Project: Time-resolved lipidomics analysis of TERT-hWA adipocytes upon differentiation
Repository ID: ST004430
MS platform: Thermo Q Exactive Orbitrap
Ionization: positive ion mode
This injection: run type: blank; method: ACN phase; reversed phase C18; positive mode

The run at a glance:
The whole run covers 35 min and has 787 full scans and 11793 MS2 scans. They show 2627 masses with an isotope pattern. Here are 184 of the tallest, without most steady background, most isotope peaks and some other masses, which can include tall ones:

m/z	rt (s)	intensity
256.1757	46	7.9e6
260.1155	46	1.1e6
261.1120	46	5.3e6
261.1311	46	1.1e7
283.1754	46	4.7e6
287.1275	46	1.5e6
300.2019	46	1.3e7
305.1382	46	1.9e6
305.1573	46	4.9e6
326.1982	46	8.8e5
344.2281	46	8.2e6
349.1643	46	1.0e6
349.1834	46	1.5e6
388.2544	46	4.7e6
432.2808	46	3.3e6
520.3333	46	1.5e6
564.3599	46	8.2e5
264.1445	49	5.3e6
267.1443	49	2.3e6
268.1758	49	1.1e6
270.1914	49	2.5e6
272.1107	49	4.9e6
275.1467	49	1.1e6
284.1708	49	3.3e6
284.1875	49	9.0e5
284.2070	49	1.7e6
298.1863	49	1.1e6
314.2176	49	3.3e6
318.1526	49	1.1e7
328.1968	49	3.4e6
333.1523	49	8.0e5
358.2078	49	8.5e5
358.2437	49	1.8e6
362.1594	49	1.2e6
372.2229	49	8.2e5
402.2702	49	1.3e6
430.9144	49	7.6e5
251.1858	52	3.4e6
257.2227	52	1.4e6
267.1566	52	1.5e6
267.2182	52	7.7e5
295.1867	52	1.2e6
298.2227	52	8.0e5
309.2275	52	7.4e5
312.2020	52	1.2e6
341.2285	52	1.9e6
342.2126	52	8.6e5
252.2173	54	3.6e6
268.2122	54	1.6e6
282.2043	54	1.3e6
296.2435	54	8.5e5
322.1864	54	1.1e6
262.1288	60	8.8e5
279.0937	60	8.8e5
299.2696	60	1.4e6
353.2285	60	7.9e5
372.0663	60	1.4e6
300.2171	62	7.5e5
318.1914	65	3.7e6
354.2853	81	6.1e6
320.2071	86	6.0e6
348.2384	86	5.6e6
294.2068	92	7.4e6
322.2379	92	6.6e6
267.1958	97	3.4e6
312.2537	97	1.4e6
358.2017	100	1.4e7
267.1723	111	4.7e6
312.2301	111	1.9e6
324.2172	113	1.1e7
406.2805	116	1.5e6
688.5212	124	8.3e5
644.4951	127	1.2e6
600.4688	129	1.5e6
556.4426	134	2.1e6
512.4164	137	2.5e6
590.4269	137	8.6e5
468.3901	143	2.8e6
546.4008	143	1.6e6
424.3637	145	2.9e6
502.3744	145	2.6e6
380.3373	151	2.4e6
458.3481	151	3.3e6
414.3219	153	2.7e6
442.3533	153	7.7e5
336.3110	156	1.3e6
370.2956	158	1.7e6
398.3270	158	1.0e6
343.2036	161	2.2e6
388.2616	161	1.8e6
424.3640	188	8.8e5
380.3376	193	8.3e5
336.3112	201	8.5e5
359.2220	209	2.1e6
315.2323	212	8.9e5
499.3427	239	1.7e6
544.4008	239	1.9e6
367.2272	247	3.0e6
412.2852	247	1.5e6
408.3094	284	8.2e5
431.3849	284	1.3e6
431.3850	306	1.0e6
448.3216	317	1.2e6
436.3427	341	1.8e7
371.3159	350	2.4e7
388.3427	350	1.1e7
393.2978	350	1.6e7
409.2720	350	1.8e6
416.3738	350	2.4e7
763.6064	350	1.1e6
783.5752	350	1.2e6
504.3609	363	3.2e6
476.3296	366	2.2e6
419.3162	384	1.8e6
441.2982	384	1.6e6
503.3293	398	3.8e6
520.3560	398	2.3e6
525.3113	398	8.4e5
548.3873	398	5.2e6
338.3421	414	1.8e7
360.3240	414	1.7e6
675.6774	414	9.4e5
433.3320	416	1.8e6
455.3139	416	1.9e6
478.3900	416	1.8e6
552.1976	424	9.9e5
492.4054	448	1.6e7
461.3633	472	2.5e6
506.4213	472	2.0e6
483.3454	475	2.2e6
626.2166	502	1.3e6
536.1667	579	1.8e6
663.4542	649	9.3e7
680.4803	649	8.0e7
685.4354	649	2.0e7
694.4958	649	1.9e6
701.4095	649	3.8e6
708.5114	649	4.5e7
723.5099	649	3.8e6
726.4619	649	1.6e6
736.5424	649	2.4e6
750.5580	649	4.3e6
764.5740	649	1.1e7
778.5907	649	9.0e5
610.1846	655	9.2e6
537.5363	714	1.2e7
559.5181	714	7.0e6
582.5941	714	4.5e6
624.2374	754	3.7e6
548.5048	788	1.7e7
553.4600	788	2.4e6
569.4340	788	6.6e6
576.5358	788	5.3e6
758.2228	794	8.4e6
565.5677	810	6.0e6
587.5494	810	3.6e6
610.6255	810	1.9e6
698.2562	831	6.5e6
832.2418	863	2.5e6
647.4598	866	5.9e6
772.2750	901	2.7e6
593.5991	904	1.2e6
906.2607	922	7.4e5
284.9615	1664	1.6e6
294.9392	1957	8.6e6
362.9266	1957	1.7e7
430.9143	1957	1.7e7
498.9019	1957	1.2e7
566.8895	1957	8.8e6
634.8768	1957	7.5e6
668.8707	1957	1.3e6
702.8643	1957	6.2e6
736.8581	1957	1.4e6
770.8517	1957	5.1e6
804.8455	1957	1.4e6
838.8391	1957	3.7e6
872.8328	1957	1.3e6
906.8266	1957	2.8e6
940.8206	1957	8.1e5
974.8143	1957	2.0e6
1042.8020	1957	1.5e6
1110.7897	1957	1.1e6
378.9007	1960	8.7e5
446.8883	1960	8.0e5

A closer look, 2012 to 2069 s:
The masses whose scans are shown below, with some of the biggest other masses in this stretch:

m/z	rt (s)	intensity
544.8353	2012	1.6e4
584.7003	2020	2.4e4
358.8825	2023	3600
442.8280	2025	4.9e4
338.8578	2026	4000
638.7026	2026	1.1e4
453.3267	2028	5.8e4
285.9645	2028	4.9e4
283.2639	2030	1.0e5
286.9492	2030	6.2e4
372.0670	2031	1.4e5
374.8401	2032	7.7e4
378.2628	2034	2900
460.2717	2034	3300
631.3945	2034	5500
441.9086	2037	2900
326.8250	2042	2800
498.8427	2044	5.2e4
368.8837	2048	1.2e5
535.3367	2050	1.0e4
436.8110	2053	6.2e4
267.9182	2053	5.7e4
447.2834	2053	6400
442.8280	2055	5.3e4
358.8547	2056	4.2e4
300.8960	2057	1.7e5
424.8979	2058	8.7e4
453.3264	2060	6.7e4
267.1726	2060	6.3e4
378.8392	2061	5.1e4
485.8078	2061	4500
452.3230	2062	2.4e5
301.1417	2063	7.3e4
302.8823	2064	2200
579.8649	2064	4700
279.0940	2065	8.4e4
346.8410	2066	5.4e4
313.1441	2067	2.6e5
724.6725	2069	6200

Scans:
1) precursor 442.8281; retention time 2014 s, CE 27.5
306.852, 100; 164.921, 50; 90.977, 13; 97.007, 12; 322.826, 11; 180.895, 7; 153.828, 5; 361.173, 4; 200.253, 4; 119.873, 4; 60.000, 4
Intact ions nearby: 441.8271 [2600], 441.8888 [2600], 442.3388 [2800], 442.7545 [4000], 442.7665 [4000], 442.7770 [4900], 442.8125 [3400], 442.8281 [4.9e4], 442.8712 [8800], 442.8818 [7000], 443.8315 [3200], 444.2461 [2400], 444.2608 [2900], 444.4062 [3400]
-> Reads as inorganic or metal-containing ion. Estimated probability 0.80.

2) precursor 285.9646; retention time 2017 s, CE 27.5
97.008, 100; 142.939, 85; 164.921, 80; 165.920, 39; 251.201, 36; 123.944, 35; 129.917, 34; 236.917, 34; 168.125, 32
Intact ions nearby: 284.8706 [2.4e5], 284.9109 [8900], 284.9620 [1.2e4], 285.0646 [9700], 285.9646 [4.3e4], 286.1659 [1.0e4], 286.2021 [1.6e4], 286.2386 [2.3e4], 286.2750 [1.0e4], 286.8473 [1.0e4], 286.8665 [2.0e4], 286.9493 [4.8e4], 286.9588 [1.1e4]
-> Reads as inorganic or metal-containing ion. A better scan would help confirm this. Estimated probability 0.78. The spectrum may be mixed.

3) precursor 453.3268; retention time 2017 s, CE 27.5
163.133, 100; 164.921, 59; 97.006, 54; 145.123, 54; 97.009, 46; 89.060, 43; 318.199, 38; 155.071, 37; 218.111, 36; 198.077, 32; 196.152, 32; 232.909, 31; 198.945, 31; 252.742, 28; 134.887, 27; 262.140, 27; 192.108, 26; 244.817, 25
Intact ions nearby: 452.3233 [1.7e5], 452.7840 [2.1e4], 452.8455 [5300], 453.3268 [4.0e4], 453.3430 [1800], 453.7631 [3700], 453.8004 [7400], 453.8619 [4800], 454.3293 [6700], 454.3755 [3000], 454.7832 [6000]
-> Best ion formula, uncertain: C22H46NO8+. The selected precursor is its M+1 isotope peak.

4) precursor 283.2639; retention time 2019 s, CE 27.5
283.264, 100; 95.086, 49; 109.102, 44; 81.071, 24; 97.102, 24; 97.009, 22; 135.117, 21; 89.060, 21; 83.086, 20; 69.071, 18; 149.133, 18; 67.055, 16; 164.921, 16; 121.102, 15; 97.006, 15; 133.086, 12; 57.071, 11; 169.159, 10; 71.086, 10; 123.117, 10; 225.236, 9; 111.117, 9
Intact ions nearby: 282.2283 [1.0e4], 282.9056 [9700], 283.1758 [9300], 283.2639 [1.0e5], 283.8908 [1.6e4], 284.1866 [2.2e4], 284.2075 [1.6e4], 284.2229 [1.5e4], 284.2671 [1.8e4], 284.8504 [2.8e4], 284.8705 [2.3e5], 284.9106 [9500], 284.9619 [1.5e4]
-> C18H35O2+; most likely C18H34O2 as [M+H]+. No structure assigned. Estimated probability 0.76.
Annotated peaks:
57.071 C4H9+
67.055 C5H7+
69.071 C5H9+
71.086 C5H11+
81.071 C6H9+
83.086 C6H11+
95.086 C7H11+
97.102 C7H13+
109.102 C8H13+
111.117 C8H15+
121.102 C9H13+
123.117 C9H15+
135.117 C10H15+
149.133 C11H17+
169.159 C11H21O+
283.264 C18H35O2+ (precursor)

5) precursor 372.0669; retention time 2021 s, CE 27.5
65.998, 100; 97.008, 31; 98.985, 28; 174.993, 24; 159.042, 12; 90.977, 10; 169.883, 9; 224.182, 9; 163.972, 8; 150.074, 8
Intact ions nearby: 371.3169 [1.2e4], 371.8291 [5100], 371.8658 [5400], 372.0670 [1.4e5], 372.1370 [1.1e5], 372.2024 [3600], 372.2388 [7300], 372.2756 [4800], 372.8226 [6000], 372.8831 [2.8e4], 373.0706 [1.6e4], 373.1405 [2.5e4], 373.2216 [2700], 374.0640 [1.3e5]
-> Tentative formulas, best first: C15H19NO6PS+ 0.37. The spectrum may be mixed.

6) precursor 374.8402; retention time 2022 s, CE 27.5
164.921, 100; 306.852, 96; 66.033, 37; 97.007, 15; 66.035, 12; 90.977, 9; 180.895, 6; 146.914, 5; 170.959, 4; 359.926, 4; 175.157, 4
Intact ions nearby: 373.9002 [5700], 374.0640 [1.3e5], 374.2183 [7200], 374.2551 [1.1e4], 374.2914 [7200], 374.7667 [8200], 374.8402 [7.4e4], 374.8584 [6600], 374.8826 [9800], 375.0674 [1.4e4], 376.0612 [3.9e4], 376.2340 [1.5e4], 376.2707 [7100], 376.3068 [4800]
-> Reads as inorganic or metal-containing ion. Estimated probability 0.80.

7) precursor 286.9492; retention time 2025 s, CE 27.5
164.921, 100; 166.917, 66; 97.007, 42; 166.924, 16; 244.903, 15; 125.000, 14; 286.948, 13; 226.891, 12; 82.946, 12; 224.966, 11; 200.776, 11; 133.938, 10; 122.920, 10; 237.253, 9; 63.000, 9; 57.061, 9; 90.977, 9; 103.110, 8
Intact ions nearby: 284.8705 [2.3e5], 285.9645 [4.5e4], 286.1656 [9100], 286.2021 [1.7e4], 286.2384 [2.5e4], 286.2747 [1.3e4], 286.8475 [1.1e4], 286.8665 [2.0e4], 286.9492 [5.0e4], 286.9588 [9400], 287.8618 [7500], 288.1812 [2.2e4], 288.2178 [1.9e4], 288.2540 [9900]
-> Reads as inorganic or metal-containing ion. Estimated probability 0.80. The spectrum may be mixed.

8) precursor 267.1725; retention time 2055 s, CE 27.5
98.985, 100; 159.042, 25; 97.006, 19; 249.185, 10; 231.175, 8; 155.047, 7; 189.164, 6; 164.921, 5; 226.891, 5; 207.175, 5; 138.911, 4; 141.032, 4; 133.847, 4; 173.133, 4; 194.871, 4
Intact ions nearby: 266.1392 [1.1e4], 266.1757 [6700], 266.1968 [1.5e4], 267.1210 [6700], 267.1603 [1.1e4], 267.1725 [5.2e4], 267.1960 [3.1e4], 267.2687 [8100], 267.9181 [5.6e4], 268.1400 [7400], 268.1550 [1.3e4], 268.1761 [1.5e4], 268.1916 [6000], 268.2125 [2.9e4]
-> [M+H]+ of C12H27O4P; best candidate, uncertain: Tributyl phosphate, CCCCOP(=O)(OCCCC)OCCCC. Estimated probability 0.56. Likely class: Organic phosphoric acids and derivatives. The spectrum may be mixed.
Candidates for C12H27O4P [M+H]+, with the chance of each:
Tributyl phosphate, CCCCOP(=O)(OCCCC)OCCCC: 0.56
Triisobutyl phosphate, CC(C)COP(=O)(OCC(C)C)OCC(C)C: 0.05
none of these: 0.39
Annotated peaks:
98.985 H4O4P+
141.032 C3H10O4P+
155.047 C4H12O4P+

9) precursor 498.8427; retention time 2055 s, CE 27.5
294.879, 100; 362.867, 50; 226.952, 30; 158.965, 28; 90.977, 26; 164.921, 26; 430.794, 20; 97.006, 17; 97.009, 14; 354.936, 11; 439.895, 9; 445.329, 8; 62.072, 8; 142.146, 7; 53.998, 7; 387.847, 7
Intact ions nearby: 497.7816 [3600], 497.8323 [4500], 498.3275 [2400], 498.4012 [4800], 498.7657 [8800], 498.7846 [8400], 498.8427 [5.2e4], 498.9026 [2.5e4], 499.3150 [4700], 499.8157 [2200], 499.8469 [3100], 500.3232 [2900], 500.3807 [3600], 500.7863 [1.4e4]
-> Reads as inorganic or metal-containing ion. Estimated probability 0.80.

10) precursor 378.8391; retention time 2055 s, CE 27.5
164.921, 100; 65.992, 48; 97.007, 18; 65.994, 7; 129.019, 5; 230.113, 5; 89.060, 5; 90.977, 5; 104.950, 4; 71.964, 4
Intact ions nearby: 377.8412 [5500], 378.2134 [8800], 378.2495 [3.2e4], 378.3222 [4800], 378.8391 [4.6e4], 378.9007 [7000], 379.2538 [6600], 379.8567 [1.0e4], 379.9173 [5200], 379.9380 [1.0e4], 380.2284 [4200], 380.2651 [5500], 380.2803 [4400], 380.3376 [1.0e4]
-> Reads as inorganic or metal-containing ion. A better scan would help confirm this. Estimated probability 0.78.

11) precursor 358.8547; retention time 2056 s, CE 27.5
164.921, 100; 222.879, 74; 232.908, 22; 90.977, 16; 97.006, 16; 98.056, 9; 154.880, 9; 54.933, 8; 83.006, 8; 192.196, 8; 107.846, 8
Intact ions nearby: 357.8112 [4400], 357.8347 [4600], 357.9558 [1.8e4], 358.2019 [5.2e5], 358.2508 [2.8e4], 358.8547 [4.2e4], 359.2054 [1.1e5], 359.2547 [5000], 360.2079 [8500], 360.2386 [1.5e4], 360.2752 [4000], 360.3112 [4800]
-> Reads as inorganic or metal-containing ion. Estimated probability 0.80. The spectrum may be mixed.

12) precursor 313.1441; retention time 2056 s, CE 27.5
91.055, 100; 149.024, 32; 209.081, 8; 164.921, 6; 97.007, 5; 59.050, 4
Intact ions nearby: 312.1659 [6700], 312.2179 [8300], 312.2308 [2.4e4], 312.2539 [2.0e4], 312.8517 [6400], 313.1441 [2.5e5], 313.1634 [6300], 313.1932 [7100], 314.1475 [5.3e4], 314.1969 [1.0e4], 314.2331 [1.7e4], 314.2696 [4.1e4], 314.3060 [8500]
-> Likely Benzyl butyl phthalate, CCCCOC(=O)c1ccccc1C(=O)OCc1ccccc1 or a close isomer (C19H20O4, [M+H]+). Estimated probability 0.83. Likely class: Benzene and substituted derivatives.
Annotated peaks:
59.050 C3H7O+
91.055 C7H7+
149.024 C8H5O3+
209.081 C11H13O4+

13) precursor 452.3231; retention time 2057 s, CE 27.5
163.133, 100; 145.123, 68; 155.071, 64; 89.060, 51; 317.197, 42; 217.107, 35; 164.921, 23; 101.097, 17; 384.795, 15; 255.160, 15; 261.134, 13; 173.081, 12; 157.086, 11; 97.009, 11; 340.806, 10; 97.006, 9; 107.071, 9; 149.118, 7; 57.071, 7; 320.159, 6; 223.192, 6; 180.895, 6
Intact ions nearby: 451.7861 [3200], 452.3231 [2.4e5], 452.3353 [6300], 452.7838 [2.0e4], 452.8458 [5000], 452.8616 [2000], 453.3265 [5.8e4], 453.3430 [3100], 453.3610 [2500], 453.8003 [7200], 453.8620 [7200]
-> [M+NH4]+ of C22H42O8; best candidate, uncertain: Bis[2-(2-butoxyethoxy)ethyl] hexandioate, CCCCOCCOCCOC(=O)CCCCC(=O)OCCOCCOCCCC. Estimated probability 0.69.
Candidates for C22H42O8 [M+NH4]+, with the chance of each:
Bis[2-(2-butoxyethoxy)ethyl] hexandioate, CCCCOCCOCCOC(=O)CCCCC(=O)OCCOCCOCCCC: 0.69
none of these: 0.31
Annotated peaks:
57.071 C4H9+
89.060 C4H9O2+
101.097 C6H13O+
107.071 C4H11O3+
145.123 C8H17O2+
149.118 C7H17O3+
155.071 C8H11O3+
157.086 C8H13O3+
163.133 C8H19O3+
173.081 C8H13O4+
217.107 C10H17O5+

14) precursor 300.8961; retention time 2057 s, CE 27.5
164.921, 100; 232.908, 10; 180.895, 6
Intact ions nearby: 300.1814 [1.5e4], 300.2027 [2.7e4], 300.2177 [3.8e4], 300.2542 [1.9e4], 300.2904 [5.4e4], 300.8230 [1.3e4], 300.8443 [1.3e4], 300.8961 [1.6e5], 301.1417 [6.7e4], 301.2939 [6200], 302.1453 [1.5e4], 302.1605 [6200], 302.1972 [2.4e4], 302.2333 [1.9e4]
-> Reads as inorganic or metal-containing ion. Estimated probability 0.80.

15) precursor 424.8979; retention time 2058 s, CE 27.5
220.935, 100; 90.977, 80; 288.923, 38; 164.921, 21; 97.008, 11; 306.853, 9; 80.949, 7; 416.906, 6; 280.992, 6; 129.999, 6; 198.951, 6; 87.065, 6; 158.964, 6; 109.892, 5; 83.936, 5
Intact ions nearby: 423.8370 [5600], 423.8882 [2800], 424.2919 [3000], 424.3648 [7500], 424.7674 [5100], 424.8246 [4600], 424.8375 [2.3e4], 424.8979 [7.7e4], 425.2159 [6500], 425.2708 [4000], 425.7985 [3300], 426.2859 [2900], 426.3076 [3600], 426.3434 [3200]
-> Reads as inorganic or metal-containing ion. A better scan would help confirm this. Estimated probability 0.78.

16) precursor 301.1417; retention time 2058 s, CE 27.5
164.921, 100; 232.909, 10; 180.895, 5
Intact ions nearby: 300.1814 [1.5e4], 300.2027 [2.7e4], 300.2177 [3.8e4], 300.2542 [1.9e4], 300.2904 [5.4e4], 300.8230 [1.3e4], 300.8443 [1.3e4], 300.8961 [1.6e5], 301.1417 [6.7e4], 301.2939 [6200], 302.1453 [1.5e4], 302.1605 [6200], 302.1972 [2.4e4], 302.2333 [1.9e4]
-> Composition C16H22NaO4+; not identified further. Another ion of the same compound would help confirm this. Much of the strong signal is not assigned to this ion. The spectrum may be mixed.

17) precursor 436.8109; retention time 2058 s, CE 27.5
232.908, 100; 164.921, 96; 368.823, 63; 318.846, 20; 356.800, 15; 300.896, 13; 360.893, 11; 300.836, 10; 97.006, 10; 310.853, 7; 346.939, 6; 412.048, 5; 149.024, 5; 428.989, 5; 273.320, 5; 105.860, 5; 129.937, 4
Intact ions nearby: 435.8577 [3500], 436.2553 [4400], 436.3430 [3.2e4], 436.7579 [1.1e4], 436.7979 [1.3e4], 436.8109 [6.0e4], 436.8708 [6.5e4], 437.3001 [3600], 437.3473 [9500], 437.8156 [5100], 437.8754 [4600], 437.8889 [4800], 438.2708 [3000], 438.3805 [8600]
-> Reads as inorganic or metal-containing ion. Estimated probability 0.80. The spectrum may be mixed.

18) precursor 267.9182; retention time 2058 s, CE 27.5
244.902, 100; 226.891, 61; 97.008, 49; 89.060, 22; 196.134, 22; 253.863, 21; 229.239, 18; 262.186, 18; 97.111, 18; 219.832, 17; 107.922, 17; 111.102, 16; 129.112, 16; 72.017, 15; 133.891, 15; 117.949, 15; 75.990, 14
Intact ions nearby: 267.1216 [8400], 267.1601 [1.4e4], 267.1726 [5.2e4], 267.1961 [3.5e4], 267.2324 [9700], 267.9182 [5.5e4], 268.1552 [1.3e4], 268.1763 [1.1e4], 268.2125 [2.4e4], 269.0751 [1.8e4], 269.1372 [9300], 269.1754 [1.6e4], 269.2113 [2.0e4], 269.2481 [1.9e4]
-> Reads as inorganic or metal-containing ion. A better scan would help confirm this. Estimated probability 0.78. The spectrum may be mixed.

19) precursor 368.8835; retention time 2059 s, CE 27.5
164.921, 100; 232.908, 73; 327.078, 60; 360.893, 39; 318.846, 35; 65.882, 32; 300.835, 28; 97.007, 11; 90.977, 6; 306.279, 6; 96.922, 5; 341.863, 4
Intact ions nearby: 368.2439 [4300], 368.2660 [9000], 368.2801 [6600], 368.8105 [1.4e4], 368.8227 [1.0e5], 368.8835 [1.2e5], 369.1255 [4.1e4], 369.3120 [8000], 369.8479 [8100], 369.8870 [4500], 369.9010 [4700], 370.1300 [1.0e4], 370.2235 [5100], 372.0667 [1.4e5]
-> Reads as inorganic or metal-containing ion. Estimated probability 0.80. The spectrum may be mixed.

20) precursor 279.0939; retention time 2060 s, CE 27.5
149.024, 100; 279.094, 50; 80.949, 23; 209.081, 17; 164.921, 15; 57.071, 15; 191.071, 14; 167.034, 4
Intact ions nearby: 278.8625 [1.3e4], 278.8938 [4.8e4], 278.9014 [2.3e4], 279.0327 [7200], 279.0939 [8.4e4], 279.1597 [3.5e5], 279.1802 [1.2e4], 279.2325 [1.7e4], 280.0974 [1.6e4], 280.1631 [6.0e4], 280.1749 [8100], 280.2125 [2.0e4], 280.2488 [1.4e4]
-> Best ion formula, uncertain: C18H16OP+. Much of the strong signal is not assigned to this ion. The spectrum may be mixed.

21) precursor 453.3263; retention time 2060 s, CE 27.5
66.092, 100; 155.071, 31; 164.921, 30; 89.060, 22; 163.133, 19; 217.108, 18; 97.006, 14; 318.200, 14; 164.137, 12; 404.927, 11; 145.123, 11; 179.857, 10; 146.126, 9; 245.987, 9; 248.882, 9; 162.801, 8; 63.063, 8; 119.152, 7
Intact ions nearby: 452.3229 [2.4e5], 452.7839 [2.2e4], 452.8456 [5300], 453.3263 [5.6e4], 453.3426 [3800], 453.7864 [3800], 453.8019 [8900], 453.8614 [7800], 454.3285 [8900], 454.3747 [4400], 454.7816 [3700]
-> Composition C22H46NO8+; not identified further. The selected precursor is its M+1 isotope peak.

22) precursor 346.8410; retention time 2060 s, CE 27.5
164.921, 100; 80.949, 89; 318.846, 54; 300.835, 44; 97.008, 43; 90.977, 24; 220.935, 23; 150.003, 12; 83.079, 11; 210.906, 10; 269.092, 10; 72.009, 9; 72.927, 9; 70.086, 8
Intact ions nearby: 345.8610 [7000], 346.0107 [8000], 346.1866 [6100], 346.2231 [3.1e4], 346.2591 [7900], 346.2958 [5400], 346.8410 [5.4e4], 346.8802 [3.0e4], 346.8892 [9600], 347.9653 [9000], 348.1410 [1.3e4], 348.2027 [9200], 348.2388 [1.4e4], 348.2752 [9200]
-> Reads as inorganic or metal-containing ion. Estimated probability 0.80.

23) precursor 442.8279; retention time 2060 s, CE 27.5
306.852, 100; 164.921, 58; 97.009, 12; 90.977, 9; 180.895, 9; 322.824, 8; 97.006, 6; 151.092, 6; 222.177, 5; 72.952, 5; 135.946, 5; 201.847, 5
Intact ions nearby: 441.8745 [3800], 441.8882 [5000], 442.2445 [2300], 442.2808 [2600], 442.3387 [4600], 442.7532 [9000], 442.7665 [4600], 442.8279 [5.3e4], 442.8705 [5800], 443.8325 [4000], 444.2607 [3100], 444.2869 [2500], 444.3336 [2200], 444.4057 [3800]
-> Reads as inorganic or metal-containing ion. Estimated probability 0.80.

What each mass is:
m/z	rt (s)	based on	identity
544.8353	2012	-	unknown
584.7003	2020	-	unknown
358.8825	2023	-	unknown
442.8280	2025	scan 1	probably an inorganic or metal-containing ion
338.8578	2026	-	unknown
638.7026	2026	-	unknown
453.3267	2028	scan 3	perhaps an isotope peak of C22H46NO8+
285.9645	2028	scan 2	probably an inorganic or metal-containing ion
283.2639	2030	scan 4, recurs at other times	probably C18H34O2 [M+H]+ (perhaps background, or a peak's tail)
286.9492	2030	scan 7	probably an inorganic or metal-containing ion
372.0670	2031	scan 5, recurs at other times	unknown (perhaps background, or a peak's tail)
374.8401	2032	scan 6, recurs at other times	probably an inorganic or metal-containing ion (perhaps background, or a peak's tail)
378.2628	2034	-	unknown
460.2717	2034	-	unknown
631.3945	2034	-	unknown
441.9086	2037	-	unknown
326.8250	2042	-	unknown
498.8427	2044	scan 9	probably an inorganic or metal-containing ion
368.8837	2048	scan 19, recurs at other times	probably an inorganic or metal-containing ion (perhaps background, or a peak's tail)
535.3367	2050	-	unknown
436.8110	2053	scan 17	probably an inorganic or metal-containing ion
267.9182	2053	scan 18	probably an inorganic or metal-containing ion
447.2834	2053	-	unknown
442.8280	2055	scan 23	probably an inorganic or metal-containing ion
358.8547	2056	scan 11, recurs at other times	probably an inorganic or metal-containing ion (perhaps background, or a peak's tail)
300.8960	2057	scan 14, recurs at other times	probably an inorganic or metal-containing ion (perhaps background, or a peak's tail)
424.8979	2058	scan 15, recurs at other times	probably an inorganic or metal-containing ion (perhaps background, or a peak's tail)
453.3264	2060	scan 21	perhaps an isotope peak of C22H46NO8+
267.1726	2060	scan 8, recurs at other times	tentatively Tributyl phosphate, C12H27O4P [M+H]+ (the spectrum may be mixed), usually a lab contaminant (perhaps background, or a peak's tail)
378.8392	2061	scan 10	probably an inorganic or metal-containing ion
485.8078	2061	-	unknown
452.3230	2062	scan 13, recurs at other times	tentatively Bis[2-(2-butoxyethoxy)ethyl] hexandioate, C22H42O8 [M+NH4]+, usually a lab contaminant (perhaps background, or a peak's tail)
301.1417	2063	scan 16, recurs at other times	probably C16H22NaO4+ (the spectrum may be mixed) (perhaps background, or a peak's tail)
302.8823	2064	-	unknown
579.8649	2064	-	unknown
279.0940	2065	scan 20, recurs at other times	tentatively C18H16OP+ (the spectrum may be mixed) (perhaps background, or a peak's tail)
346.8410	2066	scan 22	probably an inorganic or metal-containing ion
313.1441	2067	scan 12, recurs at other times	likely Benzyl butyl phthalate or an isomer, C19H20O4 [M+H]+, usually a lab contaminant (perhaps background, or a peak's tail)
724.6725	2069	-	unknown